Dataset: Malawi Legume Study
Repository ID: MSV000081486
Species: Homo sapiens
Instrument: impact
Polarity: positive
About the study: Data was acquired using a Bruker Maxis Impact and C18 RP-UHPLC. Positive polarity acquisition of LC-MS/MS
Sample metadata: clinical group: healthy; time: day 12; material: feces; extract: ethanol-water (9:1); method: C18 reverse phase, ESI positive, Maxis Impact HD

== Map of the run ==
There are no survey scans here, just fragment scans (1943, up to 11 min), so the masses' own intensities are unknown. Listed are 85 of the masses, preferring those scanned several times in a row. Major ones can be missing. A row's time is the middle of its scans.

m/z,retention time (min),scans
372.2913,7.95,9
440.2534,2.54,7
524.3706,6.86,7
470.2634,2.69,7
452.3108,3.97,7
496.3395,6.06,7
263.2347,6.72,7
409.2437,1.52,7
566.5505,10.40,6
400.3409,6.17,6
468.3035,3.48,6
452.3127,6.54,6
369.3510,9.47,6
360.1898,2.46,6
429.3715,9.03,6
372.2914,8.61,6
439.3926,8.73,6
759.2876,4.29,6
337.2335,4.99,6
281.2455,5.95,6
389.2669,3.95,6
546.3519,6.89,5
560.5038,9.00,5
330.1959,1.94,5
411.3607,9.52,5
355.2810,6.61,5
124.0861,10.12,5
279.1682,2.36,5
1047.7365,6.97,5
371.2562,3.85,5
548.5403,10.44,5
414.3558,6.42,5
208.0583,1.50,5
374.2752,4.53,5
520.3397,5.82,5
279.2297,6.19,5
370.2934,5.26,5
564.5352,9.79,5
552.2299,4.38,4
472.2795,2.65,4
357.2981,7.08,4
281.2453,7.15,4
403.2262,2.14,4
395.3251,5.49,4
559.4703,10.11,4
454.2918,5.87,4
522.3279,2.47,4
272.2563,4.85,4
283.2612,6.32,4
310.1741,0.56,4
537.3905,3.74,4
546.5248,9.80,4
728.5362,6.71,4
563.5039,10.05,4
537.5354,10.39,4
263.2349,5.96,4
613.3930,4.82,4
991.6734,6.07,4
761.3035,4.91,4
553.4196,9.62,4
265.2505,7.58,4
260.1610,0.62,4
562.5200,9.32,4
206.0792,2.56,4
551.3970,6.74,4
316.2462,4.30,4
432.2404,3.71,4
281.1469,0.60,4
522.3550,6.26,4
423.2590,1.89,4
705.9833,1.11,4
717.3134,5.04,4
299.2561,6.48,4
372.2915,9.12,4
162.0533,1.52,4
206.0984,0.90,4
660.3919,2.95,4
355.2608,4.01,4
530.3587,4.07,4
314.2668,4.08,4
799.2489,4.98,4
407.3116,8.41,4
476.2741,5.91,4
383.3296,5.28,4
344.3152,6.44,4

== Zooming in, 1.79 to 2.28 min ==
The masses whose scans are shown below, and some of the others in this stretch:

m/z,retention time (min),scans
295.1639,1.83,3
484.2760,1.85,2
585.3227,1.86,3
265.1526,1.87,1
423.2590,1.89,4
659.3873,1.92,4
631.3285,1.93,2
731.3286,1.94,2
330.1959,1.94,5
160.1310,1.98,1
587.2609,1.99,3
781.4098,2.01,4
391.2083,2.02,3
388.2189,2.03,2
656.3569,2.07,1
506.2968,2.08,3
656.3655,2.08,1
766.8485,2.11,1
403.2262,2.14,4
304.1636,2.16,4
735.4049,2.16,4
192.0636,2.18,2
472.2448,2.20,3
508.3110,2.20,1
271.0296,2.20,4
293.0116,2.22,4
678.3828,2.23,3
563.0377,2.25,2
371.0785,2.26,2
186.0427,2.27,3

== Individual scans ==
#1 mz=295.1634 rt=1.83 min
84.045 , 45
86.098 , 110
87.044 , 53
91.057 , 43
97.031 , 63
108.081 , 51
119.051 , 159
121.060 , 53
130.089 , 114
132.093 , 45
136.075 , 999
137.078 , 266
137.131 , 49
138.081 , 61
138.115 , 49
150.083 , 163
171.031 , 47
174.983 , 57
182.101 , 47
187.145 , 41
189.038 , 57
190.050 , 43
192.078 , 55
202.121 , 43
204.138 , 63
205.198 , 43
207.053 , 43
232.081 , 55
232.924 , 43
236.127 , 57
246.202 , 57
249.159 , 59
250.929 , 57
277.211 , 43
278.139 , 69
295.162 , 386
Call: C15H23N2O4+; most likely C15H22N2O4 as [M+H]+. No structure assigned. Confidence 0.98. Likely class: Carboxylic acids and derivatives.
Peaks:
  295.162 = C15H23N2O4+ (precursor)
  278.139 = C15H20NO4+ (loss of NH3)
  249.159 = C14H21N2O2+ (loss of CH2O2)
  236.127 = C13H18NO3+ (loss of C2H5NO)
  204.138 = C13H18NO+ (loss of C2H5NO3)
  202.121 = C13H16NO+ (loss of C2H7NO3)
  187.145 = C9H19N2O2+
  137.131 = C10H17+
  136.075 = C8H10NO+
  121.060 = C3H9N2O3+
  119.051 = C8H7O+
  108.081 = C7H10N+
  87.044 = C4H7O2+
  84.045 = C4H6NO+
Candidates for C15H22N2O4 [M+H]+, with the chance of each:
  H-Tyr-Leu-OH, CC(C)CC(NC(=O)C(N)Cc1ccc(O)cc1)C(=O)O: 15%
  H-Tyr-Ile-OH, CCC(C)C(NC(=O)C(N)Cc1ccc(O)cc1)C(=O)O: 6%
  CCCCC(NC(=O)C(N)Cc1ccc(O)cc1)C(=O)O: 4%
  none of these: 75%

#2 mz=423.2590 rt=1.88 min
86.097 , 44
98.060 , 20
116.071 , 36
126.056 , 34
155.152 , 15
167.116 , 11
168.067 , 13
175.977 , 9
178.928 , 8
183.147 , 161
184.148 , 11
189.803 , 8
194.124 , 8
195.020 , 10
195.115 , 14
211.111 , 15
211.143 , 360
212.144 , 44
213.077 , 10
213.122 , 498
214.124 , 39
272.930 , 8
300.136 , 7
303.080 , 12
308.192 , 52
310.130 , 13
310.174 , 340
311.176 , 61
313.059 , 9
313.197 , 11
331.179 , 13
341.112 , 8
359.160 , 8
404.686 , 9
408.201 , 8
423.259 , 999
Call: C21H35N4O5+; most likely C21H34N4O5 as [M+H]+. No structure assigned. Confidence 0.97. Likely class: Polypeptides.
Peaks:
  423.259 = C21H35N4O5+ (precursor)
  310.174 = C15H24N3O4+
  213.122 = C10H17N2O3+
  211.143 = C11H19N2O2+
  183.147 = C10H19N2O+
  126.056 = C6H8NO2+
  116.071 = C5H10NO2+
  86.097 = C5H12N+
Candidates for C21H34N4O5 [M+H]+, with the chance of each:
  CC(C)CC(N)C(=O)N1CCCC1C(=O)N1CCCC1C(=O)N1CCCC1C(=O)O (in silico): 12%
  CCC(C)C(N)C(=O)N1CCCC1C(=O)N1CCCC1C(=O)N1CCCC1C(=O)O (in silico): 9%
  none of these: 79%

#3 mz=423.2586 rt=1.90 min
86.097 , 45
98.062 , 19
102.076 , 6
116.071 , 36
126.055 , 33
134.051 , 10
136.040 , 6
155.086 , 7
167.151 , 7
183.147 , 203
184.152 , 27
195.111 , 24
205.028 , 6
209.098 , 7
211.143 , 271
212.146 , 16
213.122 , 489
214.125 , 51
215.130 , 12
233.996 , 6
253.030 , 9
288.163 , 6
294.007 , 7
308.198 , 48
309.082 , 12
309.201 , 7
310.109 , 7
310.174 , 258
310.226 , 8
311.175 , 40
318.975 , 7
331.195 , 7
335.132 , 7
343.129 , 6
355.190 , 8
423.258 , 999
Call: C21H35N4O5+; most likely C21H34N4O5 as [M+H]+. No structure assigned. Confidence 0.98. Likely class: Polypeptides.
Peaks:
  423.258 = C21H35N4O5+ (precursor)
  310.174 = C15H24N3O4+
  213.122 = C10H17N2O3+
  211.143 = C11H19N2O2+
  195.111 = C10H15N2O2+
  183.147 = C10H19N2O+
  126.055 = C6H8NO2+
  116.071 = C5H10NO2+
  86.097 = C5H12N+
Candidates for C21H34N4O5 [M+H]+, with the chance of each:
  CC(C)CC(N)C(=O)N1CCCC1C(=O)N1CCCC1C(=O)N1CCCC1C(=O)O (in silico): 12%
  CCC(C)C(N)C(=O)N1CCCC1C(=O)N1CCCC1C(=O)N1CCCC1C(=O)O (in silico): 9%
  none of these: 79%

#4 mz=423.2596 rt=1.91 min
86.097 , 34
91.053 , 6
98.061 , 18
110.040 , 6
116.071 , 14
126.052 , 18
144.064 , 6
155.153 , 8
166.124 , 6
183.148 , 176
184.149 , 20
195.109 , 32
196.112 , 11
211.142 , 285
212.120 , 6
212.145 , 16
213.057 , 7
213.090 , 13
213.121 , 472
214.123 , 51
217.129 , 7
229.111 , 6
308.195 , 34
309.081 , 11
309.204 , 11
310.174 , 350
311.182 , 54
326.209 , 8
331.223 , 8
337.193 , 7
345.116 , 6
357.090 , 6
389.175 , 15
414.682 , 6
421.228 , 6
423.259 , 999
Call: C21H35N4O5+; most likely C21H34N4O5 as [M+H]+. No structure assigned. Confidence 0.97. Likely class: Polypeptides.
Peaks:
  423.259 = C21H35N4O5+ (precursor)
  311.182 = C17H27O5+
  310.174 = C15H24N3O4+
  308.195 = C16H26N3O3+
  183.148 = C10H19N2O+
  86.097 = C5H12N+
Candidates for C21H34N4O5 [M+H]+, with the chance of each:
  CC(C)CC(N)C(=O)N1CCCC1C(=O)N1CCCC1C(=O)N1CCCC1C(=O)O (in silico): 12%
  CCC(C)C(N)C(=O)N1CCCC1C(=O)N1CCCC1C(=O)N1CCCC1C(=O)O (in silico): 9%
  none of these: 79%

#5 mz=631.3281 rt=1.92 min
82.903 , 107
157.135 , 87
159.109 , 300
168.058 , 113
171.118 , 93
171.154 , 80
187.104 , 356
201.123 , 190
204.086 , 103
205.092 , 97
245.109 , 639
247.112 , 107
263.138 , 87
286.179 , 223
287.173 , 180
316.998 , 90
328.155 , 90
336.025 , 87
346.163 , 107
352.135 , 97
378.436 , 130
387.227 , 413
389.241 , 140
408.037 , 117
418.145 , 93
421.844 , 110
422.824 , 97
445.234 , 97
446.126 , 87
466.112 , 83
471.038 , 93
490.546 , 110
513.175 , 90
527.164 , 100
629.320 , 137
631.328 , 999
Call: C27H47N6O11+; most likely C27H46N6O11 as [M+H]+. No structure assigned. This scan alone may not settle the call. Confidence 0.80.
Peaks:
  631.328 = C27H47N6O11+ (precursor)
  418.145 = C16H24N3O10+
  316.998 = C8H5N4O10+
  286.179 = C18H24NO2+
  263.138 = C14H19N2O3+
  205.092 = C6H13N4O4+
  201.123 = C9H17N2O3+
  171.118 = C13H15+

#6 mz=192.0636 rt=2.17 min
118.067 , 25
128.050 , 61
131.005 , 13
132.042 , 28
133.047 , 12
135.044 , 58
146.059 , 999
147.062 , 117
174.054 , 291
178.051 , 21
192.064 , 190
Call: Likely (2-oxo-2,3-dihydro-1H-indol-3-yl)acetic acid, O=C(O)CC1C(O)=Nc2ccccc21 (C10H9NO3, [M+H]+). Confidence 0.78. Likely class: Indoles and derivatives.
Peaks:
  192.064 = C10H10NO3+ (precursor)
  174.054 = C10H8NO2+ (loss of H2O)
  146.059 = C9H8NO+ (loss of CH2O2)
  135.044 = C8H7O2+ (loss of C2H3NO)
  128.050 = C9H6N+ (loss of CH2O2 + H2O)
Candidates for C10H9NO3 [M+H]+, with the chance of each:
  (2-oxo-2,3-dihydro-1H-indol-3-yl)acetic acid, O=C(O)CC1C(O)=Nc2ccccc21: 78%
  4-hydroxy-1,2-dihydroquinoline-2-carboxylic acid, O=C(O)C1C=C(O)c2ccccc2N1: 3%
  none of these: 19%

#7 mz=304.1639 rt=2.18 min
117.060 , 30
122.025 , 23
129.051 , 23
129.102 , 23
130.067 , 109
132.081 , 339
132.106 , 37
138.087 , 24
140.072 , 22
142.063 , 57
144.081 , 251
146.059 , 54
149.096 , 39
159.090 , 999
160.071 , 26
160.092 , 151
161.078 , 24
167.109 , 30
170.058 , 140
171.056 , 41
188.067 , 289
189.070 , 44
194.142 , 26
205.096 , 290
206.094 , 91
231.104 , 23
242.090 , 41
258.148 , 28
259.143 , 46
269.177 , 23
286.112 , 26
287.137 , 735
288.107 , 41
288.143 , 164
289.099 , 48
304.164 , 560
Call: [M+H]+ of C16H21N3O3; a weak lead is tryptophylvaline, CC(C)C(NC(=O)C(N)Cc1c[nH]c2ccccc12)C(=O)O or something close to it. Confidence 0.55. Likely class: Carboxylic acids and derivatives.
Peaks:
  304.164 = C16H22N3O3+ (precursor)
  287.137 = C16H19N2O3+ (loss of NH3)
  259.143 = C15H19N2O2+ (loss of CH3NO)
  242.090 = C13H12N3O2+
  206.094 = C15H12N+
  205.096 = C11H13N2O2+ (loss of C5H9NO)
  171.056 = C10H7N2O+
  170.058 = C11H8NO+
  159.090 = C10H11N2+
  146.059 = C9H8NO+
  144.081 = C10H10N+
  142.063 = C10H8N+
  132.081 = C9H10N+

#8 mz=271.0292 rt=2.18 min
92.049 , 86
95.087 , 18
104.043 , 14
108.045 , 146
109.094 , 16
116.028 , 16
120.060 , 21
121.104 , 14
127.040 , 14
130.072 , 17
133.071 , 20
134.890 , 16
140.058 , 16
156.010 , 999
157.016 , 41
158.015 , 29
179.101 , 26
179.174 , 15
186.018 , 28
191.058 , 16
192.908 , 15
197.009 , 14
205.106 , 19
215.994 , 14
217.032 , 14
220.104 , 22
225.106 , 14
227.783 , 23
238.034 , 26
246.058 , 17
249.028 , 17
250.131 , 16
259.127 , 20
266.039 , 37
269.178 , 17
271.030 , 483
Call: Likely sulfamethizole, Cc1nnc(NS(=O)(=O)c2ccc(N)cc2)s1 (C9H10N4O2S2, [M+H]+). Confidence 0.90. Likely class: Benzene and substituted derivatives.
Peaks:
  271.030 = C9H11N4O2S2+ (precursor)
  156.010 = C6H6NO2S+
  108.045 = C6H6NO+
  92.049 = C6H6N+
Candidates for C9H10N4O2S2 [M+H]+, with the chance of each:
  sulfamethizole, Cc1nnc(NS(=O)(=O)c2ccc(N)cc2)s1: 90%
  none of these: 10%

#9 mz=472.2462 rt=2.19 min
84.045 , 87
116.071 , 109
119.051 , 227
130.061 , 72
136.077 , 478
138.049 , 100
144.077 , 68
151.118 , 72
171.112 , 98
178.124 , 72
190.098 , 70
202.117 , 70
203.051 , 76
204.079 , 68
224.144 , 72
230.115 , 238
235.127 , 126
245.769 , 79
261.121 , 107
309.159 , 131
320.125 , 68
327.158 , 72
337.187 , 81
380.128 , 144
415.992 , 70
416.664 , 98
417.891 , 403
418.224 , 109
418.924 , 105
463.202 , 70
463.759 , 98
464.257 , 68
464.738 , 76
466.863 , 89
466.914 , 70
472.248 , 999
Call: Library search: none. Formula: undetermined. Low-mass fragments fit 116.071 C5H10NO2+, 84.045 C4H6NO+. Often a marker: 84.045 (glutamate or glutamine fragment); isomers are possible.

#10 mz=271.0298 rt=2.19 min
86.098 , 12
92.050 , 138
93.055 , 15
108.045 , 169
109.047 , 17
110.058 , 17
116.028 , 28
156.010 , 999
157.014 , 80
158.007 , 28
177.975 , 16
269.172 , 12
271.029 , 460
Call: Neutral formula C9H10N4O2S2 ([M+H]+); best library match sulfamethizole, SMILES Cc1nnc(NS(=O)(=O)c2ccc(N)cc2)s1.
Peaks:
  271.029 = C9H11N4O2S2+ (precursor)
  158.007 = C6H8NS2+
  156.010 = C6H6NO2S+
  116.028 = C3H6N3S+
  108.045 = C6H6NO+
  92.050 = C6H6N+

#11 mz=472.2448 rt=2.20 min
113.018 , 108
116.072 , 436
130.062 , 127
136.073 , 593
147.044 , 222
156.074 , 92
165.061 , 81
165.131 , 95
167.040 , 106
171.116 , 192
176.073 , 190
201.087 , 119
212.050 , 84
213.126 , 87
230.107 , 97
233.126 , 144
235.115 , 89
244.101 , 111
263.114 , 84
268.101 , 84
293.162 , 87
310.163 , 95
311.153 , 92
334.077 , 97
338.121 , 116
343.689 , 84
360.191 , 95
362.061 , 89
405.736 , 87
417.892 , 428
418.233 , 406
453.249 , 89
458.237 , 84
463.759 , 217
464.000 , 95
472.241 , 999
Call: Best ion formula, uncertain: C25H34N3O6+. This scan alone may not settle the call. Confidence 0.65.
Peaks:
  472.241 = C25H34N3O6+ (precursor)
  418.233 = C22H32N3O5+ (loss of C3H2O)
  311.153 = C22H19N2+
  310.163 = C16H24NO5+
  235.115 = C10H19O6+
  233.126 = C13H17N2O2+
  213.126 = C15H17O+
  201.087 = C8H13N2O4+
  171.116 = C13H15+
  147.044 = C9H7O2+
  116.072 = C5H10NO2+
Candidates for C25H33N3O6 [M+H]+, with the chance of each:
  O=C(C=Cc1ccc(O)c(O)c1)NCCCCNCCCNC(=O)CCc1ccc(O)c(O)c1: 33%
  NCCCNCCCCN(C(=O)C=Cc1ccc(O)c(O)c1)C(=O)CCc1ccc(O)c(O)c1: 3%
  none of these: 64%

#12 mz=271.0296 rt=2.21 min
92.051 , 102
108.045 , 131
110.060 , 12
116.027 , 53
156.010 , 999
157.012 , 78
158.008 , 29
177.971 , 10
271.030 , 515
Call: C9H10N4O2S2, seen as [M+H]+. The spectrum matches sulfamethizole, Cc1nnc(NS(=O)(=O)c2ccc(N)cc2)s1 (MSI level 2). Class: Benzene and substituted derivatives.
Peaks:
  271.030 = C9H11N4O2S2+ (precursor)
  158.008 = C6H8NS2+
  156.010 = C6H6NO2S+
  116.027 = C3H6N3S+
  108.045 = C6H6NO+

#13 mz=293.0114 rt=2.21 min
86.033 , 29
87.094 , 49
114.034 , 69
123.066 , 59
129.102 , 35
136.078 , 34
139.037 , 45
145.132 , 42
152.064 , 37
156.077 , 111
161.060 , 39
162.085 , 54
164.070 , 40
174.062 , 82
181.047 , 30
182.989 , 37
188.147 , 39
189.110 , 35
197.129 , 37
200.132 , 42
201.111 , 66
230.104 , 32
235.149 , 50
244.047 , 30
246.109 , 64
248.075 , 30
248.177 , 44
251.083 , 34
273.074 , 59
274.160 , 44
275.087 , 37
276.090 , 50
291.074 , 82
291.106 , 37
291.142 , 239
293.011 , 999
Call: Appears at about the same time as scan 8, and together they fit one molecule, C9H10N4O2S2, as [M+H]+ there and [M+Na]+ here. So this ion is probably C9H10N4NaO2S2+.

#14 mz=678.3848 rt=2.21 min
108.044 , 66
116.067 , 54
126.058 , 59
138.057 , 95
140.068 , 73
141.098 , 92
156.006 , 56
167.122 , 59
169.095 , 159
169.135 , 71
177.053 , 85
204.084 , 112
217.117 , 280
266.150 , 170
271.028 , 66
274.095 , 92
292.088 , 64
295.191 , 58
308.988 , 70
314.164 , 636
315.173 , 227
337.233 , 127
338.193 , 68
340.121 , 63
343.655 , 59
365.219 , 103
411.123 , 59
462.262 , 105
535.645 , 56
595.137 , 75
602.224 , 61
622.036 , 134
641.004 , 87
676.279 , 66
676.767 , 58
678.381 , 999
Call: C32H52N7O9+; most likely C32H51N7O9 as [M+H]+. No structure assigned. This scan alone may not settle the call. Confidence 0.80.
Peaks:
  678.381 = C32H52N7O9+ (precursor)
  411.123 = C15H19N6O8+
  169.135 = C9H17N2O+
  108.044 = C6H6NO+
Candidates for C32H51N7O9 [M+H]+, with the chance of each:
  CC(N)C(=O)N1CCCC1C(=O)N1CCCC1C(=O)NC(C(=O)N1CCCC1C(=O)N1CCCC1C(=O)NC(C(=O)O)C(C)O)C(C)C (in silico): 14%
  none of these: 86%

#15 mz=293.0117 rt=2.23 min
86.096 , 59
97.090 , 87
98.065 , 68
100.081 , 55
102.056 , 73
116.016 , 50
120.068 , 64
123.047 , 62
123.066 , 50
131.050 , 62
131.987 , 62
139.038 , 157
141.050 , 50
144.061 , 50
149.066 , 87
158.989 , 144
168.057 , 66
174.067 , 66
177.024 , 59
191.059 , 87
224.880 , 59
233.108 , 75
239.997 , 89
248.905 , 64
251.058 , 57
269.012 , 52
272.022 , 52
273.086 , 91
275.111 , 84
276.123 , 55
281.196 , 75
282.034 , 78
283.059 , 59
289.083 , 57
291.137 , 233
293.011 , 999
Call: Appears at about the same time as scan 8, and together they fit one molecule, C9H10N4O2S2, as [M+H]+ there and [M+Na]+ here. The ion is then C9H10N4NaO2S2+.

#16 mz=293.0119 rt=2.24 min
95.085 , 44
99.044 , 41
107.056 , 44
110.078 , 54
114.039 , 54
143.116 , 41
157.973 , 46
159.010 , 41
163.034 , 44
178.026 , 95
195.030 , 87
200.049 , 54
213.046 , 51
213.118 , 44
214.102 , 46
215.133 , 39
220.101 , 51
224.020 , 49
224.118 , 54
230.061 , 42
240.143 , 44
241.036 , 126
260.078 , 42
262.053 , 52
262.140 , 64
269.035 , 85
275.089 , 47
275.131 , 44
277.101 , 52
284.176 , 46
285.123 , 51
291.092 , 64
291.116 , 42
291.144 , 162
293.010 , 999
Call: Elutes with scan 8, and the two masses fit one molecule, C9H10N4O2S2, as [M+H]+ there and [M+Na]+ here. That would make the ion C9H10N4NaO2S2+.

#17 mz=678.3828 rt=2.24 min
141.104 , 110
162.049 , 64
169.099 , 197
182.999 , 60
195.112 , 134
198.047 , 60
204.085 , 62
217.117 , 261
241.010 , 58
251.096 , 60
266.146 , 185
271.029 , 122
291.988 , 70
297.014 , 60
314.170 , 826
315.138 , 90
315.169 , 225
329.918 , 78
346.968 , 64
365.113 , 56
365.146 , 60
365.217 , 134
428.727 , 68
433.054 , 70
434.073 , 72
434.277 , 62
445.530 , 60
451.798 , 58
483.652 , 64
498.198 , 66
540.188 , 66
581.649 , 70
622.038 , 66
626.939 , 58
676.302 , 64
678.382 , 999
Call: C32H52N7O9+; most likely C32H51N7O9 as [M+H]+. No structure assigned. Confidence 0.84. Likely class: Polypeptides. This scan alone may not settle the call.
Peaks:
  678.382 = C32H52N7O9+ (precursor)
  498.198 = C19H28N7O9+
  266.146 = C8H20N5O5+
  251.096 = C7H15N4O6+
  195.112 = C10H15N2O2+
  169.099 = C13H13+
  162.049 = C4H8N3O4+
  141.104 = C7H13N2O+
Candidates for C32H51N7O9 [M+H]+, with the chance of each:
  CC(N)C(=O)N1CCCC1C(=O)N1CCCC1C(=O)NC(C(=O)N1CCCC1C(=O)N1CCCC1C(=O)NC(C(=O)O)C(C)O)C(C)C (in silico): 16%
  none of these: 84%

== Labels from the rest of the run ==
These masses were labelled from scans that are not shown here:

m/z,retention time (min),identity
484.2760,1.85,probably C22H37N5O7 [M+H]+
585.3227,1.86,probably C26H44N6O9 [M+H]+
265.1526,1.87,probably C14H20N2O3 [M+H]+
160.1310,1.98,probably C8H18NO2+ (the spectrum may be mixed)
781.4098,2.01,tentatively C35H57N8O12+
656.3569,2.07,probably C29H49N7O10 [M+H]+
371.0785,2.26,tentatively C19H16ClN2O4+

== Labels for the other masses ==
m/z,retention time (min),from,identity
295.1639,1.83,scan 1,probably C15H22N2O4 [M+H]+
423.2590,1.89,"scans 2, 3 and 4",probably C21H34N4O5 [M+H]+
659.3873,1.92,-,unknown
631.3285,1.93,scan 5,probably C27H46N6O11 [M+H]+
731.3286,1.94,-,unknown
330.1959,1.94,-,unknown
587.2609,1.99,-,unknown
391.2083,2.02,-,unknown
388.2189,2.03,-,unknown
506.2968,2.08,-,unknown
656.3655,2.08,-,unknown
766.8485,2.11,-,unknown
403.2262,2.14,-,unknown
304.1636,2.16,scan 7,"tentatively tryptophylvaline or an isomer, C16H21N3O3 [M+H]+"
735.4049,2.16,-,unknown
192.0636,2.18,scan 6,"likely (2-oxo-2,3-dihydro-1H-indol-3-yl)acetic acid, C10H9NO3 [M+H]+"
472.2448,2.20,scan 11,tentatively C25H34N3O6+
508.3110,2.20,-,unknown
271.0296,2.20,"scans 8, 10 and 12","likely sulfamethizole, C9H10N4O2S2 [M+H]+, often an added standard"
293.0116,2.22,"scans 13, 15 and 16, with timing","probably [M+Na]+ of the molecule that gives 271.0296 (likely sulfamethizole), often an added standard"
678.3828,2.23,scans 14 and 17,probably C32H51N7O9 [M+H]+
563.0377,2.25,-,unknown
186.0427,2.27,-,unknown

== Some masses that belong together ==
- At 2.20 min, 2 masses probably come from one molecule, likely sulfamethizole (C9H10N4O2S2), often an added standard: 271.0296 [M+H]+ and 293.0116 [M+Na]+.